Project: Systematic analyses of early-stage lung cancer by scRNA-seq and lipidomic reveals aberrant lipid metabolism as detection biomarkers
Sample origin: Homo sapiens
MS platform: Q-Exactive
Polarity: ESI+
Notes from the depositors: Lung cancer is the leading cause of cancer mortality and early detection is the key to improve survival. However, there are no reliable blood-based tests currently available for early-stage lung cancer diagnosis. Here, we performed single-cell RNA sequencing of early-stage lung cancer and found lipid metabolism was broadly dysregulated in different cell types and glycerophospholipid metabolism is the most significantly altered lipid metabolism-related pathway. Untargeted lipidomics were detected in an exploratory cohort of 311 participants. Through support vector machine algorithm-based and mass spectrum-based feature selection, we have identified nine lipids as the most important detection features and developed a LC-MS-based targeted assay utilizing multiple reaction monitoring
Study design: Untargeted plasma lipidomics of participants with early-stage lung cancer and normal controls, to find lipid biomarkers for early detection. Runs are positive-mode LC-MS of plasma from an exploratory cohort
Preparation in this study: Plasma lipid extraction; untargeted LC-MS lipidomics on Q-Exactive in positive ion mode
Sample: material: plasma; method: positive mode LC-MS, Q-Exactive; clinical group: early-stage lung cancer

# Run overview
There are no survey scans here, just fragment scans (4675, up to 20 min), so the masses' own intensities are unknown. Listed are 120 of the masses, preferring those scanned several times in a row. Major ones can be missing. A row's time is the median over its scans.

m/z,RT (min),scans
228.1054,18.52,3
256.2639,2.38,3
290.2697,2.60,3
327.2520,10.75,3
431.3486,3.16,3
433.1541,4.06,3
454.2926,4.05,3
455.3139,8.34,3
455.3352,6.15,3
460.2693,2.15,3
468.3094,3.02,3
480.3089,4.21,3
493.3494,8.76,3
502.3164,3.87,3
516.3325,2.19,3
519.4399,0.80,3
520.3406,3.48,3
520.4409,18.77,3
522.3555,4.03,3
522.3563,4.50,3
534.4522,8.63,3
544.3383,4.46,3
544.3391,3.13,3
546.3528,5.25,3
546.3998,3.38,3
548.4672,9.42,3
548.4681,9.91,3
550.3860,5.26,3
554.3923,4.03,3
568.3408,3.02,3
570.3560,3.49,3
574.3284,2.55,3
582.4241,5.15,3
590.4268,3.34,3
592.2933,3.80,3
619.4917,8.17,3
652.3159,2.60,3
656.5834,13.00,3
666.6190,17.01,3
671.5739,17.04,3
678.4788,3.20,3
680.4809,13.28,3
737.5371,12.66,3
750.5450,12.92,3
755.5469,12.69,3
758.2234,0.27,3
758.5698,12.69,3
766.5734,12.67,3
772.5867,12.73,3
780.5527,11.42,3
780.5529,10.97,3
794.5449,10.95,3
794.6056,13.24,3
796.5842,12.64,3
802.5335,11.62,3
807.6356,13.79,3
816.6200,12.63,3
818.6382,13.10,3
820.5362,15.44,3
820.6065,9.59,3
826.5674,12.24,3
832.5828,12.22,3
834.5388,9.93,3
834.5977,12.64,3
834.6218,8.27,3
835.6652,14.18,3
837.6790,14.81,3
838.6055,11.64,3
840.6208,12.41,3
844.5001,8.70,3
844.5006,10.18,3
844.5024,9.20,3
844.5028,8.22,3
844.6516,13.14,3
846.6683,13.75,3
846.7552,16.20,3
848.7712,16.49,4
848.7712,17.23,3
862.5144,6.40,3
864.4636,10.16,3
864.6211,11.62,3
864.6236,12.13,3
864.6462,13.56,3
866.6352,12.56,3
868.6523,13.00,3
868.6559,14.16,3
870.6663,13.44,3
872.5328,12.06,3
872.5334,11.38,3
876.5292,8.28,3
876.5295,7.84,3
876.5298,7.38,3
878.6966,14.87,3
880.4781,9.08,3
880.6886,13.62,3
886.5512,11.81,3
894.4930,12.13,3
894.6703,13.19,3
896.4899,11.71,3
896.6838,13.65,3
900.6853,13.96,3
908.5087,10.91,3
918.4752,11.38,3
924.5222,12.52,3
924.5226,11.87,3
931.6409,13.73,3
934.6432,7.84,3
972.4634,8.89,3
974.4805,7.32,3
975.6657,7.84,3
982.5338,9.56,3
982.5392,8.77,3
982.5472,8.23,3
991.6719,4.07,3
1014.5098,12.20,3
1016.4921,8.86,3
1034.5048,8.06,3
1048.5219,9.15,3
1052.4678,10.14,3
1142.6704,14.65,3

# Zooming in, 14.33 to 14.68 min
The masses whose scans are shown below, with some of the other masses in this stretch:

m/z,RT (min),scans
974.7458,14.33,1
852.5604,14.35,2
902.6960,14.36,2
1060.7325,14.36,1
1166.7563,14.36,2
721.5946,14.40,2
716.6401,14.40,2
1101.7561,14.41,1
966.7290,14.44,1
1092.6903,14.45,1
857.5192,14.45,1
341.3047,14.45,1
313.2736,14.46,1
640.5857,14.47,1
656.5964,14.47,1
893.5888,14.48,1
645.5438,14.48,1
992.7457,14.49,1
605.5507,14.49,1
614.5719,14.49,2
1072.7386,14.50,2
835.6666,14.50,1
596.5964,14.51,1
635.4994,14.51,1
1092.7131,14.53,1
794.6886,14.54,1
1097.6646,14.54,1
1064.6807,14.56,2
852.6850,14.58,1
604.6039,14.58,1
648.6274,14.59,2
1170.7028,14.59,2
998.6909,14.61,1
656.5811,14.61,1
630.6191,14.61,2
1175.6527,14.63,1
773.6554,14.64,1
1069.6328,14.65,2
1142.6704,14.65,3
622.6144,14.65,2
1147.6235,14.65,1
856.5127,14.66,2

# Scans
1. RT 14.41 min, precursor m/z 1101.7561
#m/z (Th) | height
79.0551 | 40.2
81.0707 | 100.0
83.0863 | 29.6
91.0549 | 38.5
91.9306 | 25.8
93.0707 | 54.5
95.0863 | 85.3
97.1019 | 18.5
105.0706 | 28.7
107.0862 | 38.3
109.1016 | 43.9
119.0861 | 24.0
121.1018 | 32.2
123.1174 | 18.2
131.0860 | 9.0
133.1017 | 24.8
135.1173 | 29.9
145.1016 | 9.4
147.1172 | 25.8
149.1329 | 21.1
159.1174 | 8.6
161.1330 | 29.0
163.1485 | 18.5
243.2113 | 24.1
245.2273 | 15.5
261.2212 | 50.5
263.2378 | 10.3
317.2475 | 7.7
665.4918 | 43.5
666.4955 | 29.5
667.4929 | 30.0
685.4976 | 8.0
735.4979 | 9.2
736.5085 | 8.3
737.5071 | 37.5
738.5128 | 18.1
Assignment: Low-mass fragments fit 161.1330 C12H17+, 159.1174 C12H15+, 149.1329 C11H17+, 147.1172 C11H15+, 145.1016 C11H13+, 135.1173 C10H15+, 133.1017 C10H13+, 131.0860 C10H11+, 123.1174 C9H15+, 121.1018 C9H13+, 119.0861 C9H11+, 109.1016 C8H13+, 107.0862 C8H11+, 105.0706 C8H9+, 97.1019 C7H13+, 95.0863 C7H11+, 93.0707 C7H9+, 91.0549 C7H7+, 83.0863 C6H11+, 81.0707 C6H9+, 79.0551 C6H7+. Often a marker: 91.0549 (benzyl or tropylium); isomers are possible.

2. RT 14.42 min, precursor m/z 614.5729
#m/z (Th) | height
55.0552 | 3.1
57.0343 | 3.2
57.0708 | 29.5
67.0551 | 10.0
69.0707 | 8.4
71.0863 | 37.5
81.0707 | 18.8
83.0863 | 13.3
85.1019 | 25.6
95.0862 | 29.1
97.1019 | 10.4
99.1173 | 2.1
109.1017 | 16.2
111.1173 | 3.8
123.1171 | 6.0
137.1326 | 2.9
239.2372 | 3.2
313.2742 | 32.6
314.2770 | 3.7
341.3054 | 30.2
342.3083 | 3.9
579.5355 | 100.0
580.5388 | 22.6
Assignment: Lipid: DG 16:0_18:0 (C37H72O5, [M+NH4]+). The spectrum gives chain length, not branching or attachment site.
Peak formulas, by exact mass:
  57.0708 C4H9+
  67.0551 C5H7+
  69.0707 C5H9+
  71.0863 C5H11+
  81.0707 C6H9+
  83.0863 C6H11+
  85.1019 C6H13+
  95.0862 C7H11+
  97.1019 C7H13+
  109.1017 C8H13+
  123.1171 C9H15+
  313.2742 C19H37O3+
  341.3054 C21H41O3+
  579.5355 C37H71O4+ (loss of H2O + NH3)

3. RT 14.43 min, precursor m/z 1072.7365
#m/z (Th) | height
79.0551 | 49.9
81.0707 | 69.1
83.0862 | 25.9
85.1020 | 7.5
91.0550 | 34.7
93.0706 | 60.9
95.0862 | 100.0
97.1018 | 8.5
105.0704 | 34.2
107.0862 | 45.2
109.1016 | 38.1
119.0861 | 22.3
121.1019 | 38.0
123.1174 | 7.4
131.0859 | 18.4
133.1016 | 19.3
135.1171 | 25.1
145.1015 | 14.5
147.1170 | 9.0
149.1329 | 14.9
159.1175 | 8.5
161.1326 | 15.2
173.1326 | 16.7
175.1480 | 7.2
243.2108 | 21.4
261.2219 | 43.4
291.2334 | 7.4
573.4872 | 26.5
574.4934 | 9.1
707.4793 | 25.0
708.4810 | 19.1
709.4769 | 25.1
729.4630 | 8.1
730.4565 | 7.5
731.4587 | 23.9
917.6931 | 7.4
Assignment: Low-mass fragments fit 159.1175 C12H15+, 149.1329 C11H17+, 135.1171 C10H15+, 133.1016 C10H13+, 131.0859 C10H11+, 123.1174 C9H15+, 121.1019 C9H13+, 119.0861 C9H11+, 109.1016 C8H13+, 107.0862 C8H11+, 105.0704 C8H9+, 97.1018 C7H13+, 95.0862 C7H11+, 93.0706 C7H9+, 91.0550 C7H7+, 85.1020 C6H13+, 83.0862 C6H11+, 81.0707 C6H9+, 79.0551 C6H7+. Often a marker: 91.0550 (benzyl or tropylium); isomers are possible.

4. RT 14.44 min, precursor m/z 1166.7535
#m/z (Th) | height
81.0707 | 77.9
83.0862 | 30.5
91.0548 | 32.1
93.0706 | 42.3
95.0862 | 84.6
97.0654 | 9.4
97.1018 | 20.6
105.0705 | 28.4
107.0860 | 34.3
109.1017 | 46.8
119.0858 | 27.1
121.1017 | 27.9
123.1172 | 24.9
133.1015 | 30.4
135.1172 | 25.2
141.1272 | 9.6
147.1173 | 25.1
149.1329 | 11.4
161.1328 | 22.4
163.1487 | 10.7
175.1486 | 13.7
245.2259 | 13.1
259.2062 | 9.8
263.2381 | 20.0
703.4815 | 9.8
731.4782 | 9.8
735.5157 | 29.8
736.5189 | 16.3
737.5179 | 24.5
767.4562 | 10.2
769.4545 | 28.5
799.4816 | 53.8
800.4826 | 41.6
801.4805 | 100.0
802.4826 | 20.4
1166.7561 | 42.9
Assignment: Low-mass fragments fit 163.1487 C12H19+, 149.1329 C11H17+, 147.1173 C11H15+, 135.1172 C10H15+, 133.1015 C10H13+, 123.1172 C9H15+, 121.1017 C9H13+, 119.0858 C9H11+, 109.1017 C8H13+, 107.0860 C8H11+, 105.0705 C8H9+, 97.1018 C7H13+, 95.0862 C7H11+, 93.0706 C7H9+, 91.0548 C7H7+, 83.0862 C6H11+, 81.0707 C6H9+. Often a marker: 91.0548 (benzyl or tropylium); isomers are possible.

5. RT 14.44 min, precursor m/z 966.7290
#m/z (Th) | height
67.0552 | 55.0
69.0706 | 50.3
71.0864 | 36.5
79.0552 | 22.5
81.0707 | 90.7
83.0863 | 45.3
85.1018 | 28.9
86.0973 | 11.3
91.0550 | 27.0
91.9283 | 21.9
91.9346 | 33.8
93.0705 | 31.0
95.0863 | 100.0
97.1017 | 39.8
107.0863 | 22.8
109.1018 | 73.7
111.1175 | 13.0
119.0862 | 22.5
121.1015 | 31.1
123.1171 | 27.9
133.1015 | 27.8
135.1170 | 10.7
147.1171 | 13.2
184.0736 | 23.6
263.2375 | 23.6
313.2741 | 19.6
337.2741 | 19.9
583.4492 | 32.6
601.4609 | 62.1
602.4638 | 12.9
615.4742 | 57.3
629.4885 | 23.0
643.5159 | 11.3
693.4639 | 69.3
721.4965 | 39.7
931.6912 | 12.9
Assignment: Neutral losses: H2O + NH3 to 931.6912. Low-mass fragments fit 133.1015 C10H13+, 123.1171 C9H15+, 121.1015 C9H13+, 119.0862 C9H11+, 111.1175 C8H15+, 109.1018 C8H13+, 107.0863 C8H11+, 97.1017 C7H13+, 95.0863 C7H11+, 93.0705 C7H9+, 91.0550 C7H7+, 86.0973 C5H12N+, 85.1018 C6H13+, 83.0863 C6H11+, 81.0707 C6H9+, 79.0552 C6H7+, 71.0864 C5H11+, 69.0706 C5H9+, 67.0552 C5H7+. Often a marker: 91.0550 (benzyl or tropylium); isomers are possible.

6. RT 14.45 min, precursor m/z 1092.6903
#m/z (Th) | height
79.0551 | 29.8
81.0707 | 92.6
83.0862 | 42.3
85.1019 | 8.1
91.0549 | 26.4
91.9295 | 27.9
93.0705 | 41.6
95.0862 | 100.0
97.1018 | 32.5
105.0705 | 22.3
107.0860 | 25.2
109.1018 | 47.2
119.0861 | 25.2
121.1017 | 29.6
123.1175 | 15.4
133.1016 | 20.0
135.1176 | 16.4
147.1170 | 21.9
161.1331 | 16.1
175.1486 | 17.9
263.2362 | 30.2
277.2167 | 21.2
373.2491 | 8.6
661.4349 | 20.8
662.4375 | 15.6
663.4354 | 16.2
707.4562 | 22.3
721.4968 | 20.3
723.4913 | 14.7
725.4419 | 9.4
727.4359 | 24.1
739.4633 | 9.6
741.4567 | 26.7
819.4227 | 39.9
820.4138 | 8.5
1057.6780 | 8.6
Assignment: Low-mass fragments fit 161.1331 C12H17+, 135.1176 C10H15+, 133.1016 C10H13+, 123.1175 C9H15+, 121.1017 C9H13+, 119.0861 C9H11+, 109.1018 C8H13+, 107.0860 C8H11+, 105.0705 C8H9+, 97.1018 C7H13+, 95.0862 C7H11+, 93.0705 C7H9+, 91.0549 C7H7+, 85.1019 C6H13+, 83.0862 C6H11+, 81.0707 C6H9+, 79.0551 C6H7+. Often a marker: 91.0549 (benzyl or tropylium); isomers are possible.

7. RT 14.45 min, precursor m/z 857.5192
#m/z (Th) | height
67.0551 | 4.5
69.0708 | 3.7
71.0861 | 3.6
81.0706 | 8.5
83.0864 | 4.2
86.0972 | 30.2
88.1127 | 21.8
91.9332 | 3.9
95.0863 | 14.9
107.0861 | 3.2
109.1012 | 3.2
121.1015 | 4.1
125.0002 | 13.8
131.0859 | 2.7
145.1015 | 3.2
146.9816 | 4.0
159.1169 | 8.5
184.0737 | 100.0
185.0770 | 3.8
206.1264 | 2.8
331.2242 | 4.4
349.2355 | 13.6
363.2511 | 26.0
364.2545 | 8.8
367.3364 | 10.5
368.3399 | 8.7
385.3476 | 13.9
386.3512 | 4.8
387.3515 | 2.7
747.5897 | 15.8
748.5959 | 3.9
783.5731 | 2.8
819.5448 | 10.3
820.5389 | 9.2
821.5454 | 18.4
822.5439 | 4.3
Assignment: Neutral losses: HCl to 821.5454. Low-mass fragments fit 95.0863 C7H11+, 88.1127 C5H14N+, 86.0972 C5H12N+, 81.0706 C6H9+.

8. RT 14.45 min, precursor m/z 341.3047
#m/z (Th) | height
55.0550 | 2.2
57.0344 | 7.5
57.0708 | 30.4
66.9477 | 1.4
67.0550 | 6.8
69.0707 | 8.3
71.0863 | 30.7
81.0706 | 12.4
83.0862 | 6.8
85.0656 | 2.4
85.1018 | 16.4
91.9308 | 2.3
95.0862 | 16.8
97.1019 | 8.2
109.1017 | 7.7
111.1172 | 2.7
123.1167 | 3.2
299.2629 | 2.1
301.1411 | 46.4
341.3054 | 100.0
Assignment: Best ion formula, uncertain: C21H41O3+.
Peak formulas, by exact mass:
  55.0550 C4H7+
  57.0344 C3H5O+
  57.0708 C4H9+
  67.0550 C5H7+
  69.0707 C5H9+
  71.0863 C5H11+
  81.0706 C6H9+
  83.0862 C6H11+
  85.0656 C5H9O+
  85.1018 C6H13+
  95.0862 C7H11+
  97.1019 C7H13+
  109.1017 C8H13+
  111.1172 C8H15+
  123.1167 C9H15+
  341.3054 C21H41O3+ (precursor)

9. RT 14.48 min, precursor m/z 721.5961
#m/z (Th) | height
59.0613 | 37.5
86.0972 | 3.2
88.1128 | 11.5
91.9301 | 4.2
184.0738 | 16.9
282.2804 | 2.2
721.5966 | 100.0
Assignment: Low-mass fragments fit 88.1128 C5H14N+, 86.0972 C5H12N+, 59.0613 C2H7N2+.

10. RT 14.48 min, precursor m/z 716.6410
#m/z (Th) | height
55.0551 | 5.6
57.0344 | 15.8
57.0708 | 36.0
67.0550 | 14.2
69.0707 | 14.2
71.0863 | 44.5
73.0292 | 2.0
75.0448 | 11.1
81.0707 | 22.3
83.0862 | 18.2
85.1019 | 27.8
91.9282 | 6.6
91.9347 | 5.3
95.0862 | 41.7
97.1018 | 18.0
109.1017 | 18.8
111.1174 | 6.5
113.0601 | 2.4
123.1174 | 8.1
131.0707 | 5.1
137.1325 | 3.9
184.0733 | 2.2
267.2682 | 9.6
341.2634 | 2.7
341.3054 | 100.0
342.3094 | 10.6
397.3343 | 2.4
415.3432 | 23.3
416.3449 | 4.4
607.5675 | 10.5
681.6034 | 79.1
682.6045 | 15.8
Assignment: C42H86NO7+; most likely C42H82O7 as [M+NH4]+. No structure assigned. Class: Glycerolipids.
Possible structures for C42H82O7 [M+NH4]+ (probability):
  CCCCCCCCCCCCCCCCCC(=O)OCC(O)COCC(O)COC(=O)CCCCCCCCCCCCCCCCC: 0.09
  CCCCCCCCCCCCCCCCCC(=O)OCC(COCC(O)CO)OC(=O)CCCCCCCCCCCCCCCCC: 0.07
  CCCCCCCCCCCCCCCCCC(=O)OCC(O)COCC(CO)OC(=O)CCCCCCCCCCCCCCCCC: 0.05
  CCCCCCCCCCCCCCCCCC(=O)OC(CO)COCC(CO)OC(=O)CCCCCCCCCCCCCCCCC: 0.03
  not listed: 0.76
Peak formulas, by exact mass:
  55.0551 C4H7+
  57.0344 C3H5O+
  57.0708 C4H9+
  67.0550 C5H7+
  69.0707 C5H9+
  71.0863 C5H11+
  75.0448 C3H7O2+
  81.0707 C6H9+
  83.0862 C6H11+
  85.1019 C6H13+
  95.0862 C7H11+
  97.1018 C7H13+
  109.1017 C8H13+
  111.1174 C8H15+
  123.1174 C9H15+
  131.0707 C6H11O3+
  267.2682 C18H35O+
  341.3054 C21H41O3+
  415.3432 C24H47O5+
  607.5675 C39H75O4+
  681.6034 C42H81O6+ (loss of H2O + NH3)

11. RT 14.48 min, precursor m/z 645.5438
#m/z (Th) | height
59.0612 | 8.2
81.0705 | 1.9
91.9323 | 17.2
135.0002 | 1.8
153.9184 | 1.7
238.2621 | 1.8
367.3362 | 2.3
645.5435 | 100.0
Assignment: Ion formula C39H74NaO5+; adduct and structure open. This scan alone may not settle the call.

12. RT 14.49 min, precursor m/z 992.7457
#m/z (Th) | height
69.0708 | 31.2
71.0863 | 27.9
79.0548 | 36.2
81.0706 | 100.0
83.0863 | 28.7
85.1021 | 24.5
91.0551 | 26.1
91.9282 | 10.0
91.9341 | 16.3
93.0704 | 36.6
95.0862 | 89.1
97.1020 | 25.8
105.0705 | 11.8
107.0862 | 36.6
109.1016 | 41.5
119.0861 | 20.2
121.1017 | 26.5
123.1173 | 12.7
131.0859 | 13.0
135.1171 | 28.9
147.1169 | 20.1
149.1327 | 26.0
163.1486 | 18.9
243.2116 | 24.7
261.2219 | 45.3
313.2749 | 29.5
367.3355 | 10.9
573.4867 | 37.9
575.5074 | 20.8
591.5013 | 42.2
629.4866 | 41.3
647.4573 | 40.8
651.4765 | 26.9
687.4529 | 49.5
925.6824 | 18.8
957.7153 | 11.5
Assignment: Neutral losses: H2O + NH3 to 957.7153. Low-mass fragments fit 163.1486 C12H19+, 131.0859 C10H11+, 123.1173 C9H15+, 121.1017 C9H13+, 119.0861 C9H11+, 109.1016 C8H13+, 107.0862 C8H11+, 105.0705 C8H9+, 97.1020 C7H13+, 95.0862 C7H11+, 93.0704 C7H9+, 91.0551 C7H7+, 85.1021 C6H13+, 83.0863 C6H11+, 81.0706 C6H9+, 79.0548 C6H7+, 71.0863 C5H11+, 69.0708 C5H9+. Often a marker: 91.0551 (benzyl or tropylium); isomers are possible.

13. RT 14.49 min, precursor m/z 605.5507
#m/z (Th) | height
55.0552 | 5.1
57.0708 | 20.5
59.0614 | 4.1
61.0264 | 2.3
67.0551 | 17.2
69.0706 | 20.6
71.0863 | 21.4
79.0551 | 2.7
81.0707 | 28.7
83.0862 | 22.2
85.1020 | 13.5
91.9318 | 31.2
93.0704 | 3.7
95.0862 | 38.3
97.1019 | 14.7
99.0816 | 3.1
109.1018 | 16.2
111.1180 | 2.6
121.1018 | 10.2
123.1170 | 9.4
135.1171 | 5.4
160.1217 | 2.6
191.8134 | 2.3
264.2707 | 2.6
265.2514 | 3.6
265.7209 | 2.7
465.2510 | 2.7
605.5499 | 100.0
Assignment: Best ion formula, uncertain: C39H73O4+. Class: Glycerolipids.
Peak formulas, by exact mass:
  55.0552 C4H7+
  57.0708 C4H9+
  67.0551 C5H7+
  69.0706 C5H9+
  71.0863 C5H11+
  79.0551 C6H7+
  81.0707 C6H9+
  83.0862 C6H11+
  85.1020 C6H13+
  93.0704 C7H9+
  95.0862 C7H11+
  97.1019 C7H13+
  99.0816 C6H11O+
  109.1018 C8H13+
  111.1180 C8H15+
  121.1018 C9H13+
  123.1170 C9H15+
  135.1171 C10H15+
  605.5499 C39H73O4+ (precursor)

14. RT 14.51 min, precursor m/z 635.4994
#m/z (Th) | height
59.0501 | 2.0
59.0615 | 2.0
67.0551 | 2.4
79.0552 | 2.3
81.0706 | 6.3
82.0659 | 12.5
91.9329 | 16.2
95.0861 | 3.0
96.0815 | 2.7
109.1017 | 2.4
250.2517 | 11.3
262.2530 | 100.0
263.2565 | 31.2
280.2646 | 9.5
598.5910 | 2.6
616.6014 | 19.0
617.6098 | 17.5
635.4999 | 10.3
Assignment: Comes out with scan 2, and the two masses fit one molecule, C37H72O5, as [M+NH4]+ there and [M+K]+ here. The ion is then C37H72KO5+.

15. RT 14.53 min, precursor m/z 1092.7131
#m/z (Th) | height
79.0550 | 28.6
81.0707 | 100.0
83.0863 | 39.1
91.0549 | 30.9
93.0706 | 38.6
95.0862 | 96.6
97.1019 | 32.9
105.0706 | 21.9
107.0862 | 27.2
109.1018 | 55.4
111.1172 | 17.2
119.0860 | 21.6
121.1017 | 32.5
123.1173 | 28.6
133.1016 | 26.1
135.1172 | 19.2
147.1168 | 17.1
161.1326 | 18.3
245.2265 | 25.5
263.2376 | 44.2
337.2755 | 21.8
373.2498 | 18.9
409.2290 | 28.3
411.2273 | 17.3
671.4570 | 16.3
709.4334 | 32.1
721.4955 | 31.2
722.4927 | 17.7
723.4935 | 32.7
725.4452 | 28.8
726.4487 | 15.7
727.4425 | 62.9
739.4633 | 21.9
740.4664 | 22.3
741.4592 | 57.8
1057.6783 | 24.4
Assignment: Neutral losses: H2O + NH3 to 1057.6783. Low-mass fragments fit 135.1172 C10H15+, 133.1016 C10H13+, 123.1173 C9H15+, 121.1017 C9H13+, 119.0860 C9H11+, 111.1172 C8H15+, 109.1018 C8H13+, 107.0862 C8H11+, 105.0706 C8H9+, 97.1019 C7H13+, 95.0862 C7H11+, 93.0706 C7H9+, 91.0549 C7H7+, 83.0863 C6H11+, 81.0707 C6H9+, 79.0550 C6H7+. Often a marker: 91.0549 (benzyl or tropylium); isomers are possible.

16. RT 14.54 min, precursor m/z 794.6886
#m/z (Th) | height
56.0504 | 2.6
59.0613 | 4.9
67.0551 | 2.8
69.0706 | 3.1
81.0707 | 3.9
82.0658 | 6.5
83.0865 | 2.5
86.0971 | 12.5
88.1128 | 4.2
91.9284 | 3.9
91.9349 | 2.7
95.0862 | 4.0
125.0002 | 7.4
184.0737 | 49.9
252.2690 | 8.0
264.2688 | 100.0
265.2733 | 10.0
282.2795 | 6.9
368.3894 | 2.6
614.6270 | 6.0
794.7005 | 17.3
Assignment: Low-mass fragments fit 86.0971 C5H12N+, 82.0658 C5H8N+.

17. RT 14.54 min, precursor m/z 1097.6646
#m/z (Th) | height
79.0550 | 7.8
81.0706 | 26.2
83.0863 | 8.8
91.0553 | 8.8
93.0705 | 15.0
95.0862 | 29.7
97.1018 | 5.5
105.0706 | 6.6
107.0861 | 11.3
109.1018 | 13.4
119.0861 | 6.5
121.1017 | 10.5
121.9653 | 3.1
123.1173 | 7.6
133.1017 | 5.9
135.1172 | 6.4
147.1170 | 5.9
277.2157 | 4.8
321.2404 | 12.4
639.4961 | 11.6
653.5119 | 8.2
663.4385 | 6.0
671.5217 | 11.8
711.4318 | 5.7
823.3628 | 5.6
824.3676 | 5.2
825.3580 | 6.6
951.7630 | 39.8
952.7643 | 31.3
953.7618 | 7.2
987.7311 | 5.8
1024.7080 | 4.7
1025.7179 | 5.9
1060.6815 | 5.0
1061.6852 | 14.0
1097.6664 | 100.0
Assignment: Low-mass fragments fit 135.1172 C10H15+, 133.1017 C10H13+, 123.1173 C9H15+, 121.1017 C9H13+, 119.0861 C9H11+, 109.1018 C8H13+, 107.0861 C8H11+, 105.0706 C8H9+, 97.1018 C7H13+, 95.0862 C7H11+, 93.0705 C7H9+, 91.0553 C7H7+, 83.0863 C6H11+, 81.0706 C6H9+, 79.0550 C6H7+. Often a marker: 91.0553 (benzyl or tropylium); isomers are possible.

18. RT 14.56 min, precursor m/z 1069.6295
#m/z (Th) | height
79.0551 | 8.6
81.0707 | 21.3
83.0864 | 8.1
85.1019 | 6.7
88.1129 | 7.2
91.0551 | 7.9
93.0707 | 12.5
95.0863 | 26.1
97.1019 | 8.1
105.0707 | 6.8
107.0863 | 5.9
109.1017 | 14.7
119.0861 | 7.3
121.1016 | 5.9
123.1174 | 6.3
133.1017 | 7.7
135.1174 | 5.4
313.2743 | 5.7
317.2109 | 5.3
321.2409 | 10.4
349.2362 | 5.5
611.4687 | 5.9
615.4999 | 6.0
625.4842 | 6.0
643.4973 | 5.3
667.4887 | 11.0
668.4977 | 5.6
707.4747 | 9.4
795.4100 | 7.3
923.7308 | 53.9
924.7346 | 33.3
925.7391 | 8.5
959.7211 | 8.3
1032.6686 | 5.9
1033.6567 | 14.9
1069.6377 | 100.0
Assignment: Neutral losses: HCl to 1033.6567. Low-mass fragments fit 135.1174 C10H15+, 133.1017 C10H13+, 123.1174 C9H15+, 121.1016 C9H13+, 119.0861 C9H11+, 109.1017 C8H13+, 107.0863 C8H11+, 105.0707 C8H9+, 97.1019 C7H13+, 95.0863 C7H11+, 93.0707 C7H9+, 91.0551 C7H7+, 88.1129 C5H14N+, 85.1019 C6H13+, 83.0864 C6H11+, 81.0707 C6H9+, 79.0551 C6H7+.

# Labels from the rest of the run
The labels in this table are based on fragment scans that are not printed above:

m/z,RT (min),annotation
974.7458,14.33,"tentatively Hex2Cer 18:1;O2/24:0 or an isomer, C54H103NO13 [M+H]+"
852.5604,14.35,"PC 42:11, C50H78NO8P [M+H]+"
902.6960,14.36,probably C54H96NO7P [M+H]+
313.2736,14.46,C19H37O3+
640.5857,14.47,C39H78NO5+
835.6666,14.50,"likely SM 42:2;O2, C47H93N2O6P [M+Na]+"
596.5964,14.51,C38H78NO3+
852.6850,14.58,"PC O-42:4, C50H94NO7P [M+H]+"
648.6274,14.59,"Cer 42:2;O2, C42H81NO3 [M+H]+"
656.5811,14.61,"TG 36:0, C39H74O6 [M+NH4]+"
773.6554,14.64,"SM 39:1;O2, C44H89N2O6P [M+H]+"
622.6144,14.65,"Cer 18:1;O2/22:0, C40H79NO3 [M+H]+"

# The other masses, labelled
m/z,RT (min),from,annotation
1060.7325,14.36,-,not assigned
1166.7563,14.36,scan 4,not assigned
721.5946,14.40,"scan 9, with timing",probably [M+Na]+ of the molecule that gives 716.6401 (C42H82O7)
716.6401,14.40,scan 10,probably C42H82O7 [M+NH4]+
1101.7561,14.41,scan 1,not assigned
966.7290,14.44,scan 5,not assigned
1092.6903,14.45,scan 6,not assigned
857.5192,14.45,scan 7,not assigned
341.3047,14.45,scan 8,tentatively C21H41O3+
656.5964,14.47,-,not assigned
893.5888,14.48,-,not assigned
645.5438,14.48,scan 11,probably C39H74NaO5+
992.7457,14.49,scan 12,not assigned
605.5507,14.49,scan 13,tentatively C39H73O4+
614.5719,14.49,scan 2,"DG 16:0_18:0, C37H72O5 [M+NH4]+"
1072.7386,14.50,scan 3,not assigned
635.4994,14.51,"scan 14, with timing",probably [M+K]+ of the molecule that gives 614.5719 (DG 16:0_18:0)
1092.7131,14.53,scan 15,not assigned
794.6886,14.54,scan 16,not assigned
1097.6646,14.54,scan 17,not assigned
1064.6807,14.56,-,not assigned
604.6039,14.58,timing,probably [M+H-H2O]+ of the molecule that gives 622.6144 (Cer 18:1;O2/22:0)
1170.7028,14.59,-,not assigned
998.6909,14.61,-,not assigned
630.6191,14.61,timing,probably [M+H-H2O]+ of the molecule that gives 648.6274 (Cer 42:2;O2)
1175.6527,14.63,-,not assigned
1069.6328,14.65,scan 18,not assigned
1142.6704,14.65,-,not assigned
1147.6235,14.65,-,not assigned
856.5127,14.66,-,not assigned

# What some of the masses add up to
- At 14.40 min, 2 masses probably come from one molecule, C42H82O7: 716.6401 [M+NH4]+ and 721.5946 [M+Na]+.
- At 14.49 min, 2 masses probably come from one molecule, DG 16:0_18:0 (C37H72O5): 614.5719 [M+NH4]+ and 635.4994 [M+K]+.
- At 14.59 min, 2 masses probably come from one molecule, Cer 42:2;O2 (C42H81NO3): 648.6274 [M+H]+ and 630.6191 [M+H-H2O]+.
- At 14.65 min, 2 masses probably come from one molecule, Cer 18:1;O2/22:0 (C40H79NO3): 622.6144 [M+H]+ and 604.6039 [M+H-H2O]+.